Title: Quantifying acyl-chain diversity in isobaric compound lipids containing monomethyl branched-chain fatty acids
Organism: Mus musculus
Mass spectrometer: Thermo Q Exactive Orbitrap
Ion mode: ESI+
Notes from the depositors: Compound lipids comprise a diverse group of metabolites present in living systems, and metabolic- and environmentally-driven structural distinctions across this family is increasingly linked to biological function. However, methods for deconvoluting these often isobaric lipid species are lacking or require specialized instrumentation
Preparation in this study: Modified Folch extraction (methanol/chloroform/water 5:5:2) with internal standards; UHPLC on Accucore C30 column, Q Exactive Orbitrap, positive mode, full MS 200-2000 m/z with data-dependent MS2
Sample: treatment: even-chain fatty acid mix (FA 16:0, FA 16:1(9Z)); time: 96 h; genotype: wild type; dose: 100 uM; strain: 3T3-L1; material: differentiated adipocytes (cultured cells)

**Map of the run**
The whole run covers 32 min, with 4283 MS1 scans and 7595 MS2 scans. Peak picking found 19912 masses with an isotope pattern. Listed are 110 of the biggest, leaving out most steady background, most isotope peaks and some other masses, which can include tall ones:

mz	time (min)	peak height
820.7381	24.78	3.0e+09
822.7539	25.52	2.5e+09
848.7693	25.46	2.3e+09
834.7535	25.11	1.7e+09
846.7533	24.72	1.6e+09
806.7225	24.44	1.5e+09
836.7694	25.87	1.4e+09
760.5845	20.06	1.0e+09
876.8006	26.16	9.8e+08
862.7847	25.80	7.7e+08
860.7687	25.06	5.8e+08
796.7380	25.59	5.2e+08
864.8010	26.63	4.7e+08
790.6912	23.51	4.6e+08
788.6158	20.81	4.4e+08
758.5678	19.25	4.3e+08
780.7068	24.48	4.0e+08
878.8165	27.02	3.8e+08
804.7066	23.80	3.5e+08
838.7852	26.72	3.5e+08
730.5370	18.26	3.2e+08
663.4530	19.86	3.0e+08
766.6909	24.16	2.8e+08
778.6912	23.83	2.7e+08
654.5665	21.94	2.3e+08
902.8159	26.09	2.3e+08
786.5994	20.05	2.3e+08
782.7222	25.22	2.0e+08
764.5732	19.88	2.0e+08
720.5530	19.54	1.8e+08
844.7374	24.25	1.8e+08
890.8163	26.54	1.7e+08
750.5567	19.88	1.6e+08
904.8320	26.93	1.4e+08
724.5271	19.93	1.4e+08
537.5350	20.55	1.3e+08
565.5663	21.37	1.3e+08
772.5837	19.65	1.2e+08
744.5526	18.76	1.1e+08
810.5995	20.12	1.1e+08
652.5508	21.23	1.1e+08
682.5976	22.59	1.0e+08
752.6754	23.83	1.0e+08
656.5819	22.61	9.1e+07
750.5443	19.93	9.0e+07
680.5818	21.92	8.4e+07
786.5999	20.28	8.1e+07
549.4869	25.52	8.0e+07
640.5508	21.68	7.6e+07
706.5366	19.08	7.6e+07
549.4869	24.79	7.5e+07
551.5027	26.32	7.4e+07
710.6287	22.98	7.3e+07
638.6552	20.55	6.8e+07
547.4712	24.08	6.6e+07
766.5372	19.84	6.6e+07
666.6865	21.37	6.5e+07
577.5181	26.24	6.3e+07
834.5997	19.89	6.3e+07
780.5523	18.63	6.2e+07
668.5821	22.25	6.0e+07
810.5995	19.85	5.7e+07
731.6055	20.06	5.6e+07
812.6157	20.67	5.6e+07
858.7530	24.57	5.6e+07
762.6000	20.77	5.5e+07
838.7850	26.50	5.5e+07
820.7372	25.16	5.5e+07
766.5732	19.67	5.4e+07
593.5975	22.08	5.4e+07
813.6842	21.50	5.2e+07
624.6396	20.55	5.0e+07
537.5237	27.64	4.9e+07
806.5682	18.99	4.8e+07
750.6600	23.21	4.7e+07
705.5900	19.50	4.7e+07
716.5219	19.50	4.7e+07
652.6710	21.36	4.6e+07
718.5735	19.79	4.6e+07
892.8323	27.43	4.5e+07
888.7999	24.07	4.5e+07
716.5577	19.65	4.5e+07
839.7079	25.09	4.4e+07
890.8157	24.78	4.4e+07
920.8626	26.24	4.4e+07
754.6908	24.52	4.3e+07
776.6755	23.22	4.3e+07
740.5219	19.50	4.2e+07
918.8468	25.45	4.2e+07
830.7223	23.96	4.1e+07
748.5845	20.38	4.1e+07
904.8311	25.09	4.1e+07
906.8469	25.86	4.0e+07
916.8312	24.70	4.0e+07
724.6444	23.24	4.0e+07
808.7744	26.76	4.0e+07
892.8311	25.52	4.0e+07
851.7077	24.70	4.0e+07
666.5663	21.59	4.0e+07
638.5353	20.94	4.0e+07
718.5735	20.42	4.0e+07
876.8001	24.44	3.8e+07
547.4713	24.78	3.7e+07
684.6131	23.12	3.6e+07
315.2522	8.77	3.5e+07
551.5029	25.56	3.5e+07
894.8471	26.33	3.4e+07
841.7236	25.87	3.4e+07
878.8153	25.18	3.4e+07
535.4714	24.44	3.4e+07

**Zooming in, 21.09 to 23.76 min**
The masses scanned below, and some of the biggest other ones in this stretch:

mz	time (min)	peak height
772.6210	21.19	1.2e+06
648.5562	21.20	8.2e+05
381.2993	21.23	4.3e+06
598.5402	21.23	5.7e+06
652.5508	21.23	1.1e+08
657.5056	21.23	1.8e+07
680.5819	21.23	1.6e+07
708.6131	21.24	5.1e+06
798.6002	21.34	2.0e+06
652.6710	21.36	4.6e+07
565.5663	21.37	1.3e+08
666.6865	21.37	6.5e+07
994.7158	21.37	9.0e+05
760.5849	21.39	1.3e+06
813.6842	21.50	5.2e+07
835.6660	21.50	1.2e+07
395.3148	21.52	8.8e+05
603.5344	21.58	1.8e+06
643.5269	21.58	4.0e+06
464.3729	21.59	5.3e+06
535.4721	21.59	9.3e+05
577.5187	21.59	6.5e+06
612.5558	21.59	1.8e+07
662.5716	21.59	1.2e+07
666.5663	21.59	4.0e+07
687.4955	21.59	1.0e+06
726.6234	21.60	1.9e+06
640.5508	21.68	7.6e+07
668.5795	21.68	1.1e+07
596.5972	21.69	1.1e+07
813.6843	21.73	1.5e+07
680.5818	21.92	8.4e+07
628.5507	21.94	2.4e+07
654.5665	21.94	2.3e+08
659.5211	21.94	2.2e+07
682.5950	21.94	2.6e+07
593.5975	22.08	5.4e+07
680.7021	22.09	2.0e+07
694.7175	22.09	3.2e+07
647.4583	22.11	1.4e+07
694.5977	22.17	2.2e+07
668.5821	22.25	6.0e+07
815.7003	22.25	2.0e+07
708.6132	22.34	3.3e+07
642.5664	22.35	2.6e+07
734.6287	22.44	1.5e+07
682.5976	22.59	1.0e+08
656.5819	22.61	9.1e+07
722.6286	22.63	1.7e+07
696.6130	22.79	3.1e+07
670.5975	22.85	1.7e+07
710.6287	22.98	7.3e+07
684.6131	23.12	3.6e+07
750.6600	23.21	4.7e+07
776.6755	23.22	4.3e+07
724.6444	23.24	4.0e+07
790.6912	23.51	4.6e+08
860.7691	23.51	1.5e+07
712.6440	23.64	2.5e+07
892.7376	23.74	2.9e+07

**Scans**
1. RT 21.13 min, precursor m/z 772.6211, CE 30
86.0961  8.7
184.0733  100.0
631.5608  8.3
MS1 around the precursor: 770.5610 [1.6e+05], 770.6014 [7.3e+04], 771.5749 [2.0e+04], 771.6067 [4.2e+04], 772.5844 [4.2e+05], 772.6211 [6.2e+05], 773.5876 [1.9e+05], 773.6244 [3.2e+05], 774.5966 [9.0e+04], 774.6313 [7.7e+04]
Level 3: PC O-36:2 | C44H86NO7P | [M+H]+. Only the total of carbons and double bonds is known.
Assigned peaks: 184.0733: C5H15NO4P+; 86.0961: C5H12N+

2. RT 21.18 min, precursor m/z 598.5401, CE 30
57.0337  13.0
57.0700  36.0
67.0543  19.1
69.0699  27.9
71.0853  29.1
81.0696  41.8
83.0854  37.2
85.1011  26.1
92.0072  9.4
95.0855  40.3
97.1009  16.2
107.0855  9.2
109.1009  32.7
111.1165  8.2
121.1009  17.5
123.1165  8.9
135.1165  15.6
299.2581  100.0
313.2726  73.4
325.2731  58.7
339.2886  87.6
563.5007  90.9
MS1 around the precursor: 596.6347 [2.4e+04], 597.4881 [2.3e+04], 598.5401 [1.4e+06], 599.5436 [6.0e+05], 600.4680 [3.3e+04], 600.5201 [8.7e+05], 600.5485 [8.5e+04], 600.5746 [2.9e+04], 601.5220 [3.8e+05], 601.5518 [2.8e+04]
Lipid: DG 33:1 (C36H68O5, [M+NH4]+). Sum composition; the individual chains are not resolved.
Assigned peaks: 563.5007: C36H67O4+ loss of H2O + NH3; 339.2886: C21H39O3+; 325.2731: C20H37O3+; 313.2726: C19H37O3+; 299.2581: C18H35O3+; 135.1165: C10H15+; 123.1165: C9H15+; 121.1009: C9H13+; 111.1165: C8H15+; 109.1009: C8H13+; 107.0855: C8H11+; 97.1009: C7H13+; 95.0855: C7H11+; 85.1011: C6H13+; 83.0854: C6H11+; 81.0696: C6H9+; 71.0853: C5H11+; 69.0699: C5H9+; 67.0543: C5H7+; 57.0700: C4H9+; 57.0337: C3H5O+

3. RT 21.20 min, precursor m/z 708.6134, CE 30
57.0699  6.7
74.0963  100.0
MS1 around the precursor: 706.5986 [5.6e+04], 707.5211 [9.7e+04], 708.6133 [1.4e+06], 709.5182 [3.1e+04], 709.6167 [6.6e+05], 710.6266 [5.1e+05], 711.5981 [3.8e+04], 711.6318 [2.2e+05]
Formula only (level 4): ion C43H82NO6+; adduct uncertain.
Assigned peaks: 57.0699: C4H9+

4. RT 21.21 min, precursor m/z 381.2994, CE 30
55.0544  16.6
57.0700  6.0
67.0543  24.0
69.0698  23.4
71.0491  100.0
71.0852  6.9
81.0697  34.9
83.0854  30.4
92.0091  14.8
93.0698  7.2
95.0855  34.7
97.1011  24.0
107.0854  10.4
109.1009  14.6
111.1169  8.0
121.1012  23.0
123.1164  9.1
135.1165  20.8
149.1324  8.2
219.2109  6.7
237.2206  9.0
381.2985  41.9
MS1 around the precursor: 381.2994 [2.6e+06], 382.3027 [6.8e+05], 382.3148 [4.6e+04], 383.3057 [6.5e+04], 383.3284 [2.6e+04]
Composition C23H41O4+; not identified further. May be an in-source fragment.
Assigned peaks: 381.2985: C23H41O4+ (precursor); 237.2206: C16H29O+; 219.2109: C16H27+; 149.1324: C11H17+; 135.1165: C10H15+; 123.1164: C9H15+; 121.1012: C9H13+; 111.1169: C8H15+; 109.1009: C8H13+; 107.0854: C8H11+; 97.1011: C7H13+; 95.0855: C7H11+; 93.0698: C7H9+; 83.0854: C6H11+; 81.0697: C6H9+; 71.0852: C5H11+; 71.0491: C4H7O+; 69.0698: C5H9+; 67.0543: C5H7+; 57.0700: C4H9+; 55.0544: C4H7+

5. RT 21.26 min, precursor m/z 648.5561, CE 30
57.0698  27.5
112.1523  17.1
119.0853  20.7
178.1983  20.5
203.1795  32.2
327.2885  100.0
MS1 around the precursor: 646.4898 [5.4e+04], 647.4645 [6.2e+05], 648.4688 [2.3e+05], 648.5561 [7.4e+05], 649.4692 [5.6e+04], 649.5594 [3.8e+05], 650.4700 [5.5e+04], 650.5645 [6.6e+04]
C40H74NO5+; most likely C40H70O5 as [M+NH4]+. No structure assigned. Likely class: Glycerolipids.
Assigned peaks: 327.2885: C20H39O3+; 203.1795: C15H23+; 119.0853: C9H11+; 57.0698: C4H9+

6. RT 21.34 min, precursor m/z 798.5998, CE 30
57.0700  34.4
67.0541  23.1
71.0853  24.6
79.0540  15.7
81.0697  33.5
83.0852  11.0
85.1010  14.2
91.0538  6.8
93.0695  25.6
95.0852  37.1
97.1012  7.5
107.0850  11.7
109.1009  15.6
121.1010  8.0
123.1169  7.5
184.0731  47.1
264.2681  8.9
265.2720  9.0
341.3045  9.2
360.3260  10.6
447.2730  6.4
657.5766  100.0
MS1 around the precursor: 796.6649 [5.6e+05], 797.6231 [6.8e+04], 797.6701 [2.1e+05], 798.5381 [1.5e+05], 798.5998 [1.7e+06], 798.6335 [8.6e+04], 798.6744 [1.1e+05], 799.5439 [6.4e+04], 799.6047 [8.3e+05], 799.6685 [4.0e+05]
Composition C45H85NO8P+; not identified further.
Assigned peaks: 360.3260: C24H42NO+; 341.3045: C21H41O3+; 264.2681: C18H34N+; 184.0731: C5H15NO4P+; 123.1169: C9H15+; 121.1010: C9H13+; 109.1009: C8H13+; 107.0850: C8H11+; 97.1012: C7H13+; 95.0852: C7H11+; 93.0695: C7H9+; 91.0538: C7H7+; 85.1010: C6H13+; 83.0852: C6H11+; 81.0697: C6H9+; 79.0540: C6H7+; 71.0853: C5H11+; 67.0541: C5H7+; 57.0700: C4H9+

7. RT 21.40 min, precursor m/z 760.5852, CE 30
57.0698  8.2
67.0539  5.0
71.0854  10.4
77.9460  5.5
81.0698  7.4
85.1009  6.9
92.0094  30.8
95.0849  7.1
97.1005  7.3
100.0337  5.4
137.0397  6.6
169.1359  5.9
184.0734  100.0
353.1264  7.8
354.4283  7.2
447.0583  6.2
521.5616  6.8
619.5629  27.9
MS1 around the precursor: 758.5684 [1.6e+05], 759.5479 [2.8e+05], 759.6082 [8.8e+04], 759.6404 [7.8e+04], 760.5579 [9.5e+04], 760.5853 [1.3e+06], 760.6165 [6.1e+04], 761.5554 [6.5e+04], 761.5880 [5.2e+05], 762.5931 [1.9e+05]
Best ion formula, uncertain: C42H83NO8P+.
Assigned peaks: 619.5629: C40H75O4+; 184.0734: C5H15NO4P+; 97.1005: C7H13+; 95.0849: C7H11+; 85.1009: C6H13+; 81.0698: C6H9+; 71.0854: C5H11+; 67.0539: C5H7+; 57.0698: C4H9+

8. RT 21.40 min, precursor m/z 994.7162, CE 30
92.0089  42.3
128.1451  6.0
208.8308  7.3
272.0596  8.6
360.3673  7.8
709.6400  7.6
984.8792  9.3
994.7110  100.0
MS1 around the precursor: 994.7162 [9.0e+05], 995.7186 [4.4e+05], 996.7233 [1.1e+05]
Composition C54H101NNaO13+; not identified further. Another ion of the same compound would help confirm this.

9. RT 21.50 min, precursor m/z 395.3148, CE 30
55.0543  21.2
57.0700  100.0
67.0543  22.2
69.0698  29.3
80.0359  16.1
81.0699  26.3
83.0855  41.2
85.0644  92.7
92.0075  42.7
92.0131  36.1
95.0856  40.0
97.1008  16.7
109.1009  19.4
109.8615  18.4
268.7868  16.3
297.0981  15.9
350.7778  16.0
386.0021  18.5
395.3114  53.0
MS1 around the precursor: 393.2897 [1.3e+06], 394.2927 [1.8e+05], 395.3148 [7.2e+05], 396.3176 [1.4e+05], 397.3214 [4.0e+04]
Low-mass fragments fit 109.1009 C8H13+, 97.1008 C7H13+, 95.0856 C7H11+, 85.0644 C5H9O+, 83.0855 C6H11+, 81.0699 C6H9+, 69.0698 C5H9+, 67.0543 C5H7+, 57.0700 C4H9+, 55.0543 C4H7+.

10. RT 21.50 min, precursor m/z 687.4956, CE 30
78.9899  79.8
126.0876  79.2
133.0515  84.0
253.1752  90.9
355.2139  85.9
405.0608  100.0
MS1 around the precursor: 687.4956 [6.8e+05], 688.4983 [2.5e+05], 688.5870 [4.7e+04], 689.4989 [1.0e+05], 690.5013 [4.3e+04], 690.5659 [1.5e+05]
Composition C40H72KO6+; not identified further. Another ion of the same compound would help confirm this. Much of the strong signal is not assigned to this ion.

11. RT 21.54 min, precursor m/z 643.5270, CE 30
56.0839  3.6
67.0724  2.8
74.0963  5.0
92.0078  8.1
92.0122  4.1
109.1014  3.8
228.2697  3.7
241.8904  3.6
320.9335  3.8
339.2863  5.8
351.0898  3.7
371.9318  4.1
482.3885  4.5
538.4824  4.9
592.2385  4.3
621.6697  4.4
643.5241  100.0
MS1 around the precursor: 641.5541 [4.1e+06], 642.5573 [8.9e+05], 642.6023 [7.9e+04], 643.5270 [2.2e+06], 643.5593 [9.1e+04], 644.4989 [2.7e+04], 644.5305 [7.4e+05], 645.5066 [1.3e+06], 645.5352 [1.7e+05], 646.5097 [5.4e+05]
Composition C39H72NaO5+; not identified further. Another ion of the same compound would help confirm this.

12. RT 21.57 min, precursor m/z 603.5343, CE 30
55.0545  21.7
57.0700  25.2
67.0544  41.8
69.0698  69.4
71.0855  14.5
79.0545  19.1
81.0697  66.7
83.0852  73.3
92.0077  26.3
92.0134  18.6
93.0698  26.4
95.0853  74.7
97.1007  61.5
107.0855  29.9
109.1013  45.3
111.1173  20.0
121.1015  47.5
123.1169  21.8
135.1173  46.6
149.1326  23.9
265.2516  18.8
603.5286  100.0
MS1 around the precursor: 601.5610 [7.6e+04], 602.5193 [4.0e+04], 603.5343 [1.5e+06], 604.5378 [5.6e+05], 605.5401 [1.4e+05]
Tentative formulas, best first: C39H71O4+ 0.89. If right, neutral C39H70O4, [M+H]+. If C39H71O4+: fragment formulas: 265.2516 C18H33O+, 149.1326 C11H17+, 135.1173 C10H15+, 123.1169 C9H15+, 121.1015 C9H13+, 111.1173 C8H15+, 109.1013 C8H13+, 107.0855 C8H11+, 97.1007 C7H13+, 95.0853 C7H11+, 93.0698 C7H9+, 83.0852 C6H11+, 81.0697 C6H9+, 79.0545 C6H7+, 71.0855 C5H11+, 69.0698 C5H9+, 67.0544 C5H7+, 57.0700 C4H9+, 55.0545 C4H7+.

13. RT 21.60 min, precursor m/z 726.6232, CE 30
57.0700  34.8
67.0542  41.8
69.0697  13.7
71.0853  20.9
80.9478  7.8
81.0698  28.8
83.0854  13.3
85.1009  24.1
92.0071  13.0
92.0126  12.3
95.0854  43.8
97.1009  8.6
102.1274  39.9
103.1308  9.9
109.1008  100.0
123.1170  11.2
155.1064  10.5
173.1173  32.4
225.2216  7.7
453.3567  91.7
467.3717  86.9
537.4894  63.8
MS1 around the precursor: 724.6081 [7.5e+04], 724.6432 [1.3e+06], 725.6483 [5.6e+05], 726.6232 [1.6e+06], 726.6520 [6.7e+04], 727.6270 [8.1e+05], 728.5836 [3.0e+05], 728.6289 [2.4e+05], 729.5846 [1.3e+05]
Composition C43H84NO7+; not identified further.
Assigned peaks: 467.3717: C28H51O5+; 453.3567: C27H49O5+; 225.2216: C15H29O+; 173.1173: C9H17O3+; 155.1064: C9H15O2+; 123.1170: C9H15+; 109.1008: C8H13+; 97.1009: C7H13+; 95.0854: C7H11+; 85.1009: C6H13+; 83.0854: C6H11+; 81.0698: C6H9+; 71.0853: C5H11+; 69.0697: C5H9+; 67.0542: C5H7+; 57.0700: C4H9+

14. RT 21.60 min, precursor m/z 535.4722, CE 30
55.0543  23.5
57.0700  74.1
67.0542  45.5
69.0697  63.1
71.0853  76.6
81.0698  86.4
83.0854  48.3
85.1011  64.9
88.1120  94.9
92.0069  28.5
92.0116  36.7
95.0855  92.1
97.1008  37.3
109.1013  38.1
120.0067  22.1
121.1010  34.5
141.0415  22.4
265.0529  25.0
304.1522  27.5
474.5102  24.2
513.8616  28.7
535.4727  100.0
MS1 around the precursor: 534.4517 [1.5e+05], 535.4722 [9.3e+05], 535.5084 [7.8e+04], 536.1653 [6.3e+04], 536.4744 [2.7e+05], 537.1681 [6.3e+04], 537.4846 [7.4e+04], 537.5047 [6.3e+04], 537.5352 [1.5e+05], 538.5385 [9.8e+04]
Composition C34H63O4+; not identified further. Likely class: Glycerolipids.
Assigned peaks: 535.4727: C34H63O4+ (precursor); 121.1010: C9H13+; 109.1013: C8H13+; 97.1008: C7H13+; 95.0855: C7H11+; 85.1011: C6H13+; 83.0854: C6H11+; 81.0698: C6H9+; 71.0853: C5H11+; 69.0697: C5H9+; 67.0542: C5H7+; 57.0700: C4H9+; 55.0543: C4H7+

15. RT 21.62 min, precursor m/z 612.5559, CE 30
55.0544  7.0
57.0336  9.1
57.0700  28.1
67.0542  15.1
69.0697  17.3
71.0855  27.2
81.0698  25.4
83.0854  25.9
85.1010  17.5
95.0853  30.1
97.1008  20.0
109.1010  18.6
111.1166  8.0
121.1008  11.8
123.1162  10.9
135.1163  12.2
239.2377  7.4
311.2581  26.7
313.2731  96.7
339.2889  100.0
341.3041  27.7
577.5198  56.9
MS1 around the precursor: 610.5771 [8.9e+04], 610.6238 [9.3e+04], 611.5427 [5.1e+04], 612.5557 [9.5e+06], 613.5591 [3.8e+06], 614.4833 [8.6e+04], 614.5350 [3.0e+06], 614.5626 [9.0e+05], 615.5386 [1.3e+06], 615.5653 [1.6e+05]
Lipid: DG 16:0_18:1 (C37H70O5, [M+NH4]+). Double-bond positions are not determined.
Assigned peaks: 341.3041: C21H41O3+; 339.2889: C21H39O3+; 313.2731: C19H37O3+; 311.2581: C19H35O3+; 135.1163: C10H15+; 123.1162: C9H15+; 121.1008: C9H13+; 111.1166: C8H15+; 109.1010: C8H13+; 97.1008: C7H13+; 95.0853: C7H11+; 85.1010: C6H13+; 83.0854: C6H11+; 81.0698: C6H9+; 71.0855: C5H11+; 69.0697: C5H9+; 67.0542: C5H7+; 57.0700: C4H9+; 57.0336: C3H5O+; 55.0544: C4H7+

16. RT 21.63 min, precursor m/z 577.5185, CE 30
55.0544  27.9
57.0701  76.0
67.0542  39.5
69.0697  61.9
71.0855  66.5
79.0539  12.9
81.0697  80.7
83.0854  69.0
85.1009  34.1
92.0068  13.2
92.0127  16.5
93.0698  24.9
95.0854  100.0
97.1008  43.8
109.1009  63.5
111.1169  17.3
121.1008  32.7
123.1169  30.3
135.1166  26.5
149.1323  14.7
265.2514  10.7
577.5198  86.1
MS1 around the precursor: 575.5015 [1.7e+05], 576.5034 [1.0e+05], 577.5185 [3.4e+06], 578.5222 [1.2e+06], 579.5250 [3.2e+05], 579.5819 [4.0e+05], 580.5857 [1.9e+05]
Composition C37H69O4+; not identified further.
Assigned peaks: 577.5198: C37H69O4+ (precursor); 265.2514: C18H33O+; 149.1323: C11H17+; 135.1166: C10H15+; 123.1169: C9H15+; 121.1008: C9H13+; 111.1169: C8H15+; 109.1009: C8H13+; 97.1008: C7H13+; 95.0854: C7H11+; 93.0698: C7H9+; 85.1009: C6H13+; 83.0854: C6H11+; 81.0697: C6H9+; 79.0539: C6H7+; 71.0855: C5H11+; 69.0697: C5H9+; 67.0542: C5H7+; 57.0701: C4H9+; 55.0544: C4H7+

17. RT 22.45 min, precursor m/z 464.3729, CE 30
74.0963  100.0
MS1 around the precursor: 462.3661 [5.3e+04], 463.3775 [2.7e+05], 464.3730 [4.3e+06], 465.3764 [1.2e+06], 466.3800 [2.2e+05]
Best ion formula, uncertain: C28H50NO4+.
Assigned peaks: 74.0963: C4H12N+

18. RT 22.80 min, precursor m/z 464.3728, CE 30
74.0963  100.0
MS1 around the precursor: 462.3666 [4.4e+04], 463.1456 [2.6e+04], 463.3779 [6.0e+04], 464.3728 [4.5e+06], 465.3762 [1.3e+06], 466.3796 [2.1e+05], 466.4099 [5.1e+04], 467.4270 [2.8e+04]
Best ion formula, uncertain: C28H50NO4+.
Assigned peaks: 74.0963: C4H12N+

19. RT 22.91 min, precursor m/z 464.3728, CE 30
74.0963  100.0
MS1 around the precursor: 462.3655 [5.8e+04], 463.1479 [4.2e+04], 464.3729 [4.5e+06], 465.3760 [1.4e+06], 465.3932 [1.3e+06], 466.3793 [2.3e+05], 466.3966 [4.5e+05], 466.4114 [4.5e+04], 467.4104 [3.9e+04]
Best ion formula, uncertain: C28H50NO4+.
Assigned peaks: 74.0963: C4H12N+

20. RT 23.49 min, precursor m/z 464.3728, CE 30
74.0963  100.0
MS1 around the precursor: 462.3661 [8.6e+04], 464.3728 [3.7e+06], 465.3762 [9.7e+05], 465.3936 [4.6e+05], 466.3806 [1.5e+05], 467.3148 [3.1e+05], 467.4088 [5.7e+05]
Best ion formula, uncertain: C28H50NO4+.
Assigned peaks: 74.0963: C4H12N+

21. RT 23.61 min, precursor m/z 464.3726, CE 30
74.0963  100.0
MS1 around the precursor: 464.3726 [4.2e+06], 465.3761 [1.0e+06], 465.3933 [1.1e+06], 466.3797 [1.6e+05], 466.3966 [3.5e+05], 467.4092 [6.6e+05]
Best ion formula, uncertain: C28H50NO4+.
Assigned peaks: 74.0963: C4H12N+

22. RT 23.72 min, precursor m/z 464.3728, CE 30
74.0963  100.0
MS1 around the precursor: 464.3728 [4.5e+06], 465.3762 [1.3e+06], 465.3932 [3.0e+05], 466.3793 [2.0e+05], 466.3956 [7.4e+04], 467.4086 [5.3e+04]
Best ion formula, uncertain: C28H50NO4+.
Assigned peaks: 74.0963: C4H12N+

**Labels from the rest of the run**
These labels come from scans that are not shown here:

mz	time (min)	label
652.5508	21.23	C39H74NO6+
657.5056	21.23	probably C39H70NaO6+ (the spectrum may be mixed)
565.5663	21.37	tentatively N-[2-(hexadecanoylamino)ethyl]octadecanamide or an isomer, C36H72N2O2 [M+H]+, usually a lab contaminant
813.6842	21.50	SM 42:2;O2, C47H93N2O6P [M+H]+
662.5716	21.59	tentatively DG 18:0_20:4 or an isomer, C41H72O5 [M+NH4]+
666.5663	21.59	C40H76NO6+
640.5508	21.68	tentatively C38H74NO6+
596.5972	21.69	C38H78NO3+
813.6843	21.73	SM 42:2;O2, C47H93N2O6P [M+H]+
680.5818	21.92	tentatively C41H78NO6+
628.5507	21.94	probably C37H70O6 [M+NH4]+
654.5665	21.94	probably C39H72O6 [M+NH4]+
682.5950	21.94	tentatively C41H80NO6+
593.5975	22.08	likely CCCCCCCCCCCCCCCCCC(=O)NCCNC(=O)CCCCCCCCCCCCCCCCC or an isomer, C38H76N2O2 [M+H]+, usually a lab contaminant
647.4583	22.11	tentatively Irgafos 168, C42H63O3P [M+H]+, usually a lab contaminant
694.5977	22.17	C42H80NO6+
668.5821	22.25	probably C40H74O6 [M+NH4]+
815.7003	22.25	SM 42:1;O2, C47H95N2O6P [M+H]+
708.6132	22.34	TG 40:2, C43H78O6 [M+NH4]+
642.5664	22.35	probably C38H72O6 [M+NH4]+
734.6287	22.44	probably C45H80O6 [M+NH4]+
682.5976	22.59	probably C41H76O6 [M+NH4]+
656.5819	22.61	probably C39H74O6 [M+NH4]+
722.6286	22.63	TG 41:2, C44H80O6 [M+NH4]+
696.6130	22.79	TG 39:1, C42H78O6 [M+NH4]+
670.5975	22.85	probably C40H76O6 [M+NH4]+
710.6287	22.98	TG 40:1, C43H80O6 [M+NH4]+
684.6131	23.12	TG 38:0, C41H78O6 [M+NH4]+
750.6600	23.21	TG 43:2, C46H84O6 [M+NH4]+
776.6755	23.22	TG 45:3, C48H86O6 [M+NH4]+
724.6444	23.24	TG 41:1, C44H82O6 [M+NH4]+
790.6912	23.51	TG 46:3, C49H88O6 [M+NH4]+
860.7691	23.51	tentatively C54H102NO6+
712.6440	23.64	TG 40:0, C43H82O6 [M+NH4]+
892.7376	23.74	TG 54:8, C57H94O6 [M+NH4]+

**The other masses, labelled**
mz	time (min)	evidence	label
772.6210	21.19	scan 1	PC O-36:2, C44H86NO7P [M+H]+
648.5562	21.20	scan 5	probably C40H70O5 [M+NH4]+
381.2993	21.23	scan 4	C23H41O4+
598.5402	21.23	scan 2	DG 33:1, C36H68O5 [M+NH4]+
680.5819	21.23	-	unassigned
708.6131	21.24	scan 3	C43H82NO6+
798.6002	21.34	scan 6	C45H85NO8P+
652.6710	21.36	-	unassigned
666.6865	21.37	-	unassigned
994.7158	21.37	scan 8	probably C54H101NNaO13+
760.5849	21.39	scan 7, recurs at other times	tentatively C42H83NO8P+ (perhaps background, or a peak's tail)
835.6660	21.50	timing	probably [M+Na]+ of the molecule that gives 813.6842 (SM 42:2;O2)
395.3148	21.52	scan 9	unassigned
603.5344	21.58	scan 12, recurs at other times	unassigned (perhaps background, or a peak's tail)
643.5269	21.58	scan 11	probably C39H72NaO5+
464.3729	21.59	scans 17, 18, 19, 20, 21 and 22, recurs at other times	tentatively C28H50NO4+ (perhaps background, or a peak's tail)
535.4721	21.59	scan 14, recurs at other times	C34H63O4+ (perhaps background, or a peak's tail)
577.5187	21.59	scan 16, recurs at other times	C37H69O4+ (perhaps background, or a peak's tail)
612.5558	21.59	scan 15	DG 16:0_18:1, C37H70O5 [M+NH4]+
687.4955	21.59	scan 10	probably C40H72KO6+ (the spectrum may be mixed)
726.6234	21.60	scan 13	C43H84NO7+
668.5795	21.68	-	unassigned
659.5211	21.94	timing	probably [M+Na]+ of the molecule that gives 654.5665 (C39H72O6)
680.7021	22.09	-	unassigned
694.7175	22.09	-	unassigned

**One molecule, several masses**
- At 21.50 min, 2 masses probably come from one molecule, SM 42:2;O2 (C47H93N2O6P): 813.6842 [M+H]+ and 835.6660 [M+Na]+.
- At 21.94 min, 2 masses probably come from one molecule, C39H72O6: 654.5665 [M+NH4]+ and 659.5211 [M+Na]+.